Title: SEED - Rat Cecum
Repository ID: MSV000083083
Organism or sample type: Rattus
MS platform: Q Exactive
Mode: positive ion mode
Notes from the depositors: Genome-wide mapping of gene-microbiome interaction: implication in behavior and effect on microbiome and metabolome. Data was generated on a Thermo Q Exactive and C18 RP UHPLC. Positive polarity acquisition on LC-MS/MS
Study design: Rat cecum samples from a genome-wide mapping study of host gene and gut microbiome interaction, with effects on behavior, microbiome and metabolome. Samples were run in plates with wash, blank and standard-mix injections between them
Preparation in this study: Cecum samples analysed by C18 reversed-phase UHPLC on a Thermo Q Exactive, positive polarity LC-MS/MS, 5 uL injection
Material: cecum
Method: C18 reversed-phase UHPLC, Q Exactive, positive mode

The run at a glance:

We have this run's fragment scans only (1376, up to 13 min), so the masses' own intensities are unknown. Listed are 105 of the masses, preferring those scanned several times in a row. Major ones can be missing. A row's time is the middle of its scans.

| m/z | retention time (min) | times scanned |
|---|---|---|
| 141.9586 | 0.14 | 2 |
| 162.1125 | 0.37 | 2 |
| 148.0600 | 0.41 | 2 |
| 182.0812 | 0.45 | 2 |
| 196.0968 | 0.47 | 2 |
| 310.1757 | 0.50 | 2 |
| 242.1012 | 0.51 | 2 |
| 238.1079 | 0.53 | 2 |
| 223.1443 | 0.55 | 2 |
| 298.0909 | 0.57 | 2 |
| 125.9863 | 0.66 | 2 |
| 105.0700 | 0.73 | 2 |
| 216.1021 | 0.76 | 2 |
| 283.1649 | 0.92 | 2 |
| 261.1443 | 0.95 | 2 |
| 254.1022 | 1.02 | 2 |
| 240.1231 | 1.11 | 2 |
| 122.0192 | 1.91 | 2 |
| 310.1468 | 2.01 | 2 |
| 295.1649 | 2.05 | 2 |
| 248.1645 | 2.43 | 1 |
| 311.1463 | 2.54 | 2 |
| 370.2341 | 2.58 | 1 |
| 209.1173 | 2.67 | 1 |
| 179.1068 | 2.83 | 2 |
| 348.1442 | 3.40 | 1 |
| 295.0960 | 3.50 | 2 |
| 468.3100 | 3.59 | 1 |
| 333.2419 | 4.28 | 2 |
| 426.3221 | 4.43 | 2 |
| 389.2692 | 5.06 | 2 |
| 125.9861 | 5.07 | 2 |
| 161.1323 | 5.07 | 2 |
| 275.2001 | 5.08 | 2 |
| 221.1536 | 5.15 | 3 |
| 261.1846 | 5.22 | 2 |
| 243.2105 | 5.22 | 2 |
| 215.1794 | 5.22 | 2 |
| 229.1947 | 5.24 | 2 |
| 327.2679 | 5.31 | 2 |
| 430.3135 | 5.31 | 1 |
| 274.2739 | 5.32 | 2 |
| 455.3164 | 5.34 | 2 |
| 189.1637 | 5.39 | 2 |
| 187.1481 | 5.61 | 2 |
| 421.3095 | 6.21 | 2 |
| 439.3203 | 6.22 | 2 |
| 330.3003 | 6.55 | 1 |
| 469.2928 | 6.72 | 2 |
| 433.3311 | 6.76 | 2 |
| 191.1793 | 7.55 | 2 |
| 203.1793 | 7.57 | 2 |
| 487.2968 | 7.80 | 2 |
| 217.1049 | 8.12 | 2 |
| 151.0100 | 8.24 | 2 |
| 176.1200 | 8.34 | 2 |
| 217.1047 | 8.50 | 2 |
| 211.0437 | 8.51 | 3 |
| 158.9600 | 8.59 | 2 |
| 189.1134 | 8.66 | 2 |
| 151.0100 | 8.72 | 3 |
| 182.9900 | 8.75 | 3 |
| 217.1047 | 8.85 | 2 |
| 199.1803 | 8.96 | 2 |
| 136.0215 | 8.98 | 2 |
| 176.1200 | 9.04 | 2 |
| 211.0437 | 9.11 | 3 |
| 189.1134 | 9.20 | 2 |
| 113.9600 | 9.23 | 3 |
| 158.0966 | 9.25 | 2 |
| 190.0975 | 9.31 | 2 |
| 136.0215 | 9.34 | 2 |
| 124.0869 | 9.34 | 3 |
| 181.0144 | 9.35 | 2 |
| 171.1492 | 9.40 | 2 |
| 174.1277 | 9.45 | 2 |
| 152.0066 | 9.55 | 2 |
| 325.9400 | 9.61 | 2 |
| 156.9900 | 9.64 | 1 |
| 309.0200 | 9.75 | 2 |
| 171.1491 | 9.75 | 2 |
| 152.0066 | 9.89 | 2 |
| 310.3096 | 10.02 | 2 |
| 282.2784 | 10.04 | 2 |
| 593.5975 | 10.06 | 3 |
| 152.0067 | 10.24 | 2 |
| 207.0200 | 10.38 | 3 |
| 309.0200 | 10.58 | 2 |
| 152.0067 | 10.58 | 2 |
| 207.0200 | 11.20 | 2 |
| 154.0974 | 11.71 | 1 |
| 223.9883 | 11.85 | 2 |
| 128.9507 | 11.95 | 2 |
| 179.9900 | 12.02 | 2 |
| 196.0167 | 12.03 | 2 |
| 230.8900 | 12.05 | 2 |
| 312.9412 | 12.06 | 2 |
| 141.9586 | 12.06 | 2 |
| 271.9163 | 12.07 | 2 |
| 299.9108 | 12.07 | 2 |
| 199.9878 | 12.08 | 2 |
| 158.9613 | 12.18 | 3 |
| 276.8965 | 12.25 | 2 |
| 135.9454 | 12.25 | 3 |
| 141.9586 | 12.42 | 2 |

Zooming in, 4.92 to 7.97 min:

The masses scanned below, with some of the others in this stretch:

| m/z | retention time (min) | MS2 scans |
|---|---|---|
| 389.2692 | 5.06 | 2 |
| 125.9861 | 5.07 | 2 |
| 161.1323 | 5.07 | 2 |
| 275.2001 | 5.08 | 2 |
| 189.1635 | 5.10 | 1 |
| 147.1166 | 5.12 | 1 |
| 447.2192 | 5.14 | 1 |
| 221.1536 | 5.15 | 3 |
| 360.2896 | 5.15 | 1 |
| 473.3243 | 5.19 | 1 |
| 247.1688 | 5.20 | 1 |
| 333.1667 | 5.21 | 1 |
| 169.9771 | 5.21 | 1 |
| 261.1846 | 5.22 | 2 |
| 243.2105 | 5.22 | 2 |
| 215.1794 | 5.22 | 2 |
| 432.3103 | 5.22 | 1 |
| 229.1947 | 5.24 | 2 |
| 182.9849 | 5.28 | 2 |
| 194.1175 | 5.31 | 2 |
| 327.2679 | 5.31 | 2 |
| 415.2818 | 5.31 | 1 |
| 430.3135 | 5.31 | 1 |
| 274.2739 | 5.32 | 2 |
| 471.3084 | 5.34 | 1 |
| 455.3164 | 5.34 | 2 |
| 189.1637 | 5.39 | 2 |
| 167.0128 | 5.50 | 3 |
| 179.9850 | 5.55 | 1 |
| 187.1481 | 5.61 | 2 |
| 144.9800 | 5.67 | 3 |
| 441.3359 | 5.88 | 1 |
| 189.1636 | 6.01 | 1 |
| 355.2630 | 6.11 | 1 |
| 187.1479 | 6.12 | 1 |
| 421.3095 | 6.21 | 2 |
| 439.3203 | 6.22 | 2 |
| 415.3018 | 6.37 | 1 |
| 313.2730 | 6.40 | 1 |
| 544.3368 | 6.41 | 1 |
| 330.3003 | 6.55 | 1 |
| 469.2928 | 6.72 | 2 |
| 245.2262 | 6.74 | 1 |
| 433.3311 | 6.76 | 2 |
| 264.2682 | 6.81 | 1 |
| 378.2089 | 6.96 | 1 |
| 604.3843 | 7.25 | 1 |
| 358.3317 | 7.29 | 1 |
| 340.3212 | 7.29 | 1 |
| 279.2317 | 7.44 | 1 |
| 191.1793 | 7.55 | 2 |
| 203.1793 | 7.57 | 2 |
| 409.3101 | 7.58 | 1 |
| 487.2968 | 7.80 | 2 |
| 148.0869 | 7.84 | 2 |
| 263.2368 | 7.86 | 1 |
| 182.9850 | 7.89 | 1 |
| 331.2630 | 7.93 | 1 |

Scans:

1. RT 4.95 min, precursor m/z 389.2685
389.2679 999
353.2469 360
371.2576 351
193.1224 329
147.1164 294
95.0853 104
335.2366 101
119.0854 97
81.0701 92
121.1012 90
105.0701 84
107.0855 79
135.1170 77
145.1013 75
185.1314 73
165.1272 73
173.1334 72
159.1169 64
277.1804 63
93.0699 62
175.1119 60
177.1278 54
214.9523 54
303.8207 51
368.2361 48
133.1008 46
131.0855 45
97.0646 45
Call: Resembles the [M+H-H2O]+ spectrum of Deoxycholic acid (CC(CCC(=O)O)C1CCC2C3CCC4CC(O)CCC4(C)C3CC(O)C12C, m/z 375.2894); the precursor differs by +O -H2. That gives C24H37O4+. The link is tentative.
Assigned peaks:
- 389.2679: precursor
- 371.2576: C24H35O3+ loss of H2O
- 353.2469: C24H33O2+ loss of 2 H2O
- 335.2366: C24H31O+ loss of 3 H2O
- 193.1224: C12H17O2+
- 177.1278: C12H17O+
- 175.1119: C12H15O+
- 173.1334: C13H17+
- 159.1169: C12H15+
- 147.1164: C11H15+
- 145.1013: C11H13+
- 135.1170: C10H15+
- 133.1008: C10H13+
- 131.0855: C10H11+
- 121.1012: C9H13+
- 119.0854: C9H11+
- 107.0855: C8H11+
- 105.0701: C8H9+
- 97.0646: C6H9O+
- 95.0853: C7H11+
- 93.0699: C7H9+
- 81.0701: C6H9+

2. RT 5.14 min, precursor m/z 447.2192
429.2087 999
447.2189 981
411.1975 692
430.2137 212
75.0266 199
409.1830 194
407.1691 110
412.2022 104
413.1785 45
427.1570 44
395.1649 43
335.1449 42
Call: Formula candidates: C25H35O5S+ 0.42. Mass differences fit H2O to 429.2087, 2 H2O to 411.1975.

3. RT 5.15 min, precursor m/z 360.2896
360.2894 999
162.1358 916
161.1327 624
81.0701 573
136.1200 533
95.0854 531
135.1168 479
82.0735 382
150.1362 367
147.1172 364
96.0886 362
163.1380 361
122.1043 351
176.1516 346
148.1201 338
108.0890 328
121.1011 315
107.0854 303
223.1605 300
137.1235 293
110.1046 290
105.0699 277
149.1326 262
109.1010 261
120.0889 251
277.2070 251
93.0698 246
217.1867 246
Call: Ion formula probably C23H38NO2+. A better scan would help confirm this.

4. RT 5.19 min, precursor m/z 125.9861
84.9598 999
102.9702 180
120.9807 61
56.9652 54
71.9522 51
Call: Probably not a sample metabolite as such: calcium adduct ion, CaC3H4NO2+. (p = 0.65)

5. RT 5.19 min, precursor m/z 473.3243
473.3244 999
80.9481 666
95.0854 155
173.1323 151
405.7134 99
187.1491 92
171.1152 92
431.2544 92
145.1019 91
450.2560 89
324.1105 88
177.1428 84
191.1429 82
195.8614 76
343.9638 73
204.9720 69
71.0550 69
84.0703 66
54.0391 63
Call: Ion formula probably C29H45O5+. A better scan would help confirm this.

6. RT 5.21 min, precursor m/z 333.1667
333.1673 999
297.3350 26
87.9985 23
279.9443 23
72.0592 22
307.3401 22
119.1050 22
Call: Ion formula probably C17H26NaO5+. A better scan would help confirm this.

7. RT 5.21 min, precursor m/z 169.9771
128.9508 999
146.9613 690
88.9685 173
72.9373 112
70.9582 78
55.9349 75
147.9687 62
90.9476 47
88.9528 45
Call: Reads as inorganic or metal-containing ion. (p = 0.80)

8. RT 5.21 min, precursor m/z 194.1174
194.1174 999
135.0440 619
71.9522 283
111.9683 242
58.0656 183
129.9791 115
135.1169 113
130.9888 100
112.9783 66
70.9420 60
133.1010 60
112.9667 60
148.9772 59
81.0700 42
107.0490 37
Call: Ion C11H16NO2+, likely [M]+ of C11H16NO2; structure open. (p = 0.79).
Assigned peaks:
- 194.1174: precursor
- 135.1169: C10H15+ loss of CHNO2
- 135.0440: C8H7O2+ loss of C3H9N
- 133.1010: C10H13+ loss of CH3NO2
- 107.0490: C7H7O+ loss of C4H9NO
- 81.0700: C6H9+
- 58.0656: C3H8N+
Possible structures for C11H16NO2 [M]+ (probability):
- (4-carboxyphenyl)methyl-trimethylazanium, C[N+](C)(C)Cc1ccc(C(=O)O)cc1 (0.48)
- (3-carboxyphenyl)methyl-trimethylazanium, C[N+](C)(C)Cc1cccc(C(=O)O)c1 (0.03)
- none of these (0.49)

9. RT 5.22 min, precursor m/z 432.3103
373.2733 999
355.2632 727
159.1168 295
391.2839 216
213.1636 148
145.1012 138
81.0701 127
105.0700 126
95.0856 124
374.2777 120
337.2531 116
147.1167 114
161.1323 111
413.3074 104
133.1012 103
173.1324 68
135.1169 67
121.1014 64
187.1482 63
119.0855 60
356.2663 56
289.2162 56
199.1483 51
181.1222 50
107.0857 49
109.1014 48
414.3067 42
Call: Composition C26H42NO4+; not identified further. This ion alone may not settle the call. (p = 0.91).
Assigned peaks:
- 391.2839: C24H39O4+ loss of C2H3N
- 373.2733: C24H37O3+ loss of C2H5NO
- 355.2632: C24H35O2+ loss of C2H7NO2
- 337.2531: C24H33O+
- 289.2162: C19H29O2+
- 213.1636: C16H21+
- 199.1483: C15H19+
- 187.1482: C14H19+
- 181.1222: C11H17O2+
- 173.1324: C13H17+
- 161.1323: C12H17+
- 159.1168: C12H15+
- 147.1167: C11H15+
- 145.1012: C11H13+
- 135.1169: C10H15+
- 133.1012: C10H13+
- 121.1014: C9H13+
- 119.0855: C9H11+
- 109.1014: C8H13+
- 107.0857: C8H11+
- 105.0700: C8H9+
- 95.0856: C7H11+
- 81.0701: C6H9+

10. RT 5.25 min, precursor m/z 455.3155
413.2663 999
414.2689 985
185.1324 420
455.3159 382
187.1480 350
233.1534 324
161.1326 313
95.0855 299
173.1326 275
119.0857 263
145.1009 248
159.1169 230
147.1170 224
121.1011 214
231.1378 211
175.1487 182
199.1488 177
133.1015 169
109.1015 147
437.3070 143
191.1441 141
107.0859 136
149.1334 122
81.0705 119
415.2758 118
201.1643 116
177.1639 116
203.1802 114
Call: Composition C29H43O4+; not identified further. A better scan would help confirm this. (p = 0.98).
Assigned peaks:
- 455.3159: precursor
- 233.1534: C15H21O2+
- 231.1378: C15H19O2+
- 203.1802: C15H23+
- 201.1643: C15H21+
- 199.1488: C15H19+
- 187.1480: C14H19+
- 185.1324: C14H17+
- 177.1639: C13H21+
- 175.1487: C13H19+
- 173.1326: C13H17+
- 161.1326: C12H17+
- 159.1169: C12H15+
- 149.1334: C11H17+
- 147.1170: C11H15+
- 145.1009: C11H13+
- 133.1015: C10H13+
- 121.1011: C9H13+
- 119.0857: C9H11+
- 109.1015: C8H13+
- 107.0859: C8H11+
- 95.0855: C7H11+
- 81.0705: C6H9+

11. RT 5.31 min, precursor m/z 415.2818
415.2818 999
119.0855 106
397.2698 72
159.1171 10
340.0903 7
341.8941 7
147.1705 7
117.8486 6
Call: Ion formula probably C24H40NaO4+. (p = 0.86).
Assigned peaks:
- 415.2818: precursor
- 397.2698: C24H38NaO3+ loss of H2O
- 159.1171: C12H15+
- 119.0855: C9H11+

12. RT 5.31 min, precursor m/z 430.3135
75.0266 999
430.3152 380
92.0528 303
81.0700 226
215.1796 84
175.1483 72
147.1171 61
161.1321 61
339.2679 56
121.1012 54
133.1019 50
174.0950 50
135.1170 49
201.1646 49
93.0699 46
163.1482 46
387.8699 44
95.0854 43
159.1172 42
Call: Ion C27H44NOS+, likely [M+H-2H2O]+ of C27H47NO3S; structure open. (p = 0.80).
Assigned peaks:
- 430.3152: precursor
- 339.2679: C24H35O+ loss of C3H9NS
- 215.1796: C16H23+
- 201.1646: C15H21+
- 175.1483: C13H19+
- 174.0950: C8H16NOS+
- 163.1482: C12H19+
- 161.1321: C12H17+
- 159.1172: C12H15+
- 147.1171: C11H15+
- 135.1170: C10H15+
- 133.1019: C10H13+
- 121.1012: C9H13+
- 95.0854: C7H11+
- 93.0699: C7H9+
- 92.0528: C3H10NS+
- 81.0700: C6H9+
- 75.0266: C3H7S+
Possible structures for C27H47NO3S [M+H-2H2O]+ (probability):
- CSCCNC(=O)CCC(C)C1CCC2C3C(O)CC4CC(O)CCC4(C)C3CCC12C (0.24)
- CSCCNC(=O)CCC(C)C1CCC2C3CC(O)C4CC(O)CCC4(C)C3CCC12C (in silico) (0.11)
- CSCCNC(=O)CCC(C)C1CCC2C3CCC4CC(O)CCC4(C)C3CC(O)C12C (0.04)
- none of these (0.61)

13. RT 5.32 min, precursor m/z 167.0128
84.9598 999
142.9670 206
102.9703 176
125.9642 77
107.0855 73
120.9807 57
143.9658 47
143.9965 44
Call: Reads as inorganic or metal-containing ion. (p = 0.80)

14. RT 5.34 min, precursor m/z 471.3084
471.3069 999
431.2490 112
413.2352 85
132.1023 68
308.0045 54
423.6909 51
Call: Ion formula probably C27H44NaO5+. A better scan would help confirm this.

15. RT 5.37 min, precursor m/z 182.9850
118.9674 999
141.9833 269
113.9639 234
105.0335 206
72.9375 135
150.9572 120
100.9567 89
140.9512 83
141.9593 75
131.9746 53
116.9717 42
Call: Reads as inorganic or metal-containing ion. (p = 0.80)

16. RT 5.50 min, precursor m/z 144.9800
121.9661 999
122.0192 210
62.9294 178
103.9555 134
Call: Reads as inorganic or metal-containing ion. (p = 0.80)

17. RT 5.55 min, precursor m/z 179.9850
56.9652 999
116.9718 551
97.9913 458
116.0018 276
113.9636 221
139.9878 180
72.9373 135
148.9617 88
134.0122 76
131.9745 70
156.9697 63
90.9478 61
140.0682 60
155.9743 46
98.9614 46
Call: Reads as inorganic or metal-containing ion. (p = 0.80)

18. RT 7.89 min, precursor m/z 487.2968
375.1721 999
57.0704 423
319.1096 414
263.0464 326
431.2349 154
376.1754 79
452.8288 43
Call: [M+H]+ of C29H43O4P; best candidate, uncertain: CC(C)(C)c1cc2c(c(C(C)(C)C)c1)OP(=O)(O)Oc1c(cc(C(C)(C)C)cc1C(C)(C)C)C2. (p = 0.53). Likely class: Organic phosphoric acids and derivatives.
Assigned peaks:
- 431.2349: C25H36O4P+ loss of C4H8
- 375.1721: C21H28O4P+
- 319.1096: C17H20O4P+
- 263.0464: C13H12O4P+
- 57.0704: C4H9+
Possible structures for C29H43O4P [M+H]+ (probability):
- CC(C)(C)c1cc2c(c(C(C)(C)C)c1)OP(=O)(O)Oc1c(cc(C(C)(C)C)cc1C(C)(C)C)C2 (0.53)
- CC(C)(C)c1ccc2c(C(C)(C)C)c1Cc1c(C(C)(C)C)ccc(c1C(C)(C)C)OP(=O)(O)O2 (0.04)
- COP1(=O)Oc2c(cc(C(C)(C)C)cc2C(C)(C)C)-c2cc(C(C)(C)C)cc(C(C)(C)C)c2O1 (0.04)
- CC(C)(C)c1cc2c(c(C(C)(C)C)c1)Cc1c(cc(C(C)(C)C)cc1C(C)(C)C)OP(=O)(O)O2 (0.04)
- none of these (0.35)

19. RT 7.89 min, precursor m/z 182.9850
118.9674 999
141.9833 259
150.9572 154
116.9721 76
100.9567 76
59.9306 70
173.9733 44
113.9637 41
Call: Reads as inorganic or metal-containing ion. (p = 0.80)

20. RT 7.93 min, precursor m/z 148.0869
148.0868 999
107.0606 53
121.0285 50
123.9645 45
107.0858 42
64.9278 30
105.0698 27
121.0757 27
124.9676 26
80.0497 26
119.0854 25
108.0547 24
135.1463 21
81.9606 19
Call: Composition C8H10N3+; not identified further. A better scan would help confirm this.

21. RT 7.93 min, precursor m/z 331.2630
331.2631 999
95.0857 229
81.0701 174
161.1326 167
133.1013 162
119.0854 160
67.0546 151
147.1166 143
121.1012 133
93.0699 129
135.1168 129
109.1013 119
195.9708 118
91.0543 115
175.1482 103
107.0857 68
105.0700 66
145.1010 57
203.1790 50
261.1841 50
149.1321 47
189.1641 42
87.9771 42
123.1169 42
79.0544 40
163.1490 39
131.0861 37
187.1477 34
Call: Tentatively the lipid FA 22:4;O (C22H36O3, [M+H-H2O]+). (p = 0.82).
Assigned peaks:
- 331.2631: precursor
- 261.1841: C17H25O2+ loss of C5H10
- 203.1790: C15H23+
- 189.1641: C14H21+
- 187.1477: C14H19+
- 175.1482: C13H19+
- 163.1490: C12H19+
- 161.1326: C12H17+
- 149.1321: C11H17+
- 147.1166: C11H15+
- 145.1010: C11H13+
- 135.1168: C10H15+
- 133.1013: C10H13+
- 131.0861: C10H11+
- 123.1169: C9H15+
- 121.1012: C9H13+
- 119.0854: C9H11+
- 109.1013: C8H13+
- 107.0857: C8H11+
- 105.0700: C8H9+
- 95.0857: C7H11+
- 93.0699: C7H9+
- 91.0543: C7H7+
- 81.0701: C6H9+
- 79.0544: C6H7+
- 67.0546: C5H7+

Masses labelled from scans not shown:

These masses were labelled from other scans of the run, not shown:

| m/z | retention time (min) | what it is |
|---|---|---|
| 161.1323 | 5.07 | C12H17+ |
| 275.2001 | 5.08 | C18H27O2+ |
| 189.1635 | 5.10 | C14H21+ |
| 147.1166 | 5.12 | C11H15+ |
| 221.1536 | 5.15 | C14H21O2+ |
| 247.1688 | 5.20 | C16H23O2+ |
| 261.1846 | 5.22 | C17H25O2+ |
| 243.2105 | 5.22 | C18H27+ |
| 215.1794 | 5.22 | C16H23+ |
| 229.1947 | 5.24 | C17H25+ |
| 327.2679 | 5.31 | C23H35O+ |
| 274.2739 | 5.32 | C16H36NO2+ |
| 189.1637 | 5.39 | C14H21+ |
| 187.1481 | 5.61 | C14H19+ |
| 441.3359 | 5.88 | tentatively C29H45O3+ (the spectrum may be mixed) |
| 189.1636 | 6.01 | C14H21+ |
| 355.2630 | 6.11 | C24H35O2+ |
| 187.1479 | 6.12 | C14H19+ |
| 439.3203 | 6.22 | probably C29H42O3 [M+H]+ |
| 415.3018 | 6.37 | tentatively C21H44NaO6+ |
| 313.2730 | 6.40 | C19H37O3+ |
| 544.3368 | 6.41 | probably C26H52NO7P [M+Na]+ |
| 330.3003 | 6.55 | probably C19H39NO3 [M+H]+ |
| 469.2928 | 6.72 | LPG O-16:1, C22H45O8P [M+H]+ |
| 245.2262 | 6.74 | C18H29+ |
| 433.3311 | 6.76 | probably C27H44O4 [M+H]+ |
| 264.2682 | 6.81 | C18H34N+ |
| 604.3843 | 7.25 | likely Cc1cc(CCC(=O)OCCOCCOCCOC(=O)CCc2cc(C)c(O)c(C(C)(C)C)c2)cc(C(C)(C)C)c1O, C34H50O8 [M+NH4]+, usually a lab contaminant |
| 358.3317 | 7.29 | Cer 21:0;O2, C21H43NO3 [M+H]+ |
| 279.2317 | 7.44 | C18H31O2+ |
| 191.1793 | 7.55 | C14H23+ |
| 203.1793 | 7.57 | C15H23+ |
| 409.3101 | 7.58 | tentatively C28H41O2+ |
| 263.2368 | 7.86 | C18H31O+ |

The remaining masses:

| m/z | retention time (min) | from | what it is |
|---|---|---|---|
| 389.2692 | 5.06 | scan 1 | C24H37O4+ |
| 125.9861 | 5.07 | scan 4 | probably a calcium adduct ion |
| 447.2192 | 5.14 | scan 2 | not assigned |
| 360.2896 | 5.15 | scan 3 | tentatively C23H38NO2+ |
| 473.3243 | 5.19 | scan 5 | tentatively C29H45O5+ |
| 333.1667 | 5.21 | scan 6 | tentatively C17H26NaO5+ |
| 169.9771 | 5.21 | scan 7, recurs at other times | probably an inorganic or metal-containing ion (perhaps background, or a peak's tail) |
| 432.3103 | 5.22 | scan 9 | probably C26H42NO4+ |
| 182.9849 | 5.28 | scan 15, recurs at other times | probably an inorganic or metal-containing ion (perhaps background, or a peak's tail) |
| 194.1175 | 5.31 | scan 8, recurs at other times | probably C11H16NO2 [M]+ (perhaps background, or a peak's tail) |
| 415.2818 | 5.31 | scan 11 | tentatively C24H40NaO4+ |
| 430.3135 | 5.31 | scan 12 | probably C27H47NO3S [M+H-2H2O]+ |
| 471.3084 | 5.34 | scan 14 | tentatively C27H44NaO5+ |
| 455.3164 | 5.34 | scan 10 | probably C29H43O4+ |
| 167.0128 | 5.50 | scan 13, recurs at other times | probably an inorganic or metal-containing ion (perhaps background, or a peak's tail) |
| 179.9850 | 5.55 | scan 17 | probably an inorganic or metal-containing ion |
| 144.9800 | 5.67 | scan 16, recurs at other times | probably an inorganic or metal-containing ion (perhaps background, or a peak's tail) |
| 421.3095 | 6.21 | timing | probably [M+H-H2O]+ of the molecule that gives 439.3203 (C29H42O3) |
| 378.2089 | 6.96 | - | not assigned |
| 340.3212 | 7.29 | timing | probably [M+H-H2O]+ of the molecule that gives 358.3317 (Cer 21:0;O2) |
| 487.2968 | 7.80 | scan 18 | tentatively CC(C)(C)c1cc2c(c(C(C)(C)C)c1)OP(=O)(O)Oc1c(cc(C(C)(C)C)cc1C(C)(C)C)C2, C29H43O4P [M+H]+, usually a lab contaminant |
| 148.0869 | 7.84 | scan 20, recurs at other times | probably C8H10N3+ (perhaps background, or a peak's tail) |
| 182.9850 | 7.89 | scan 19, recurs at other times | probably an inorganic or metal-containing ion (perhaps background, or a peak's tail) |
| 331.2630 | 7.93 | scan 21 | tentatively FA 22:4;O, C22H36O3 [M+H-H2O]+ |

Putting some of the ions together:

- At 6.22 min, 2 masses probably come from one molecule, C29H42O3: 439.3203 [M+H]+ and 421.3095 [M+H-H2O]+.
- At 7.29 min, 2 masses probably come from one molecule, Cer 21:0;O2 (C21H43NO3): 358.3317 [M+H]+ and 340.3212 [M+H-H2O]+.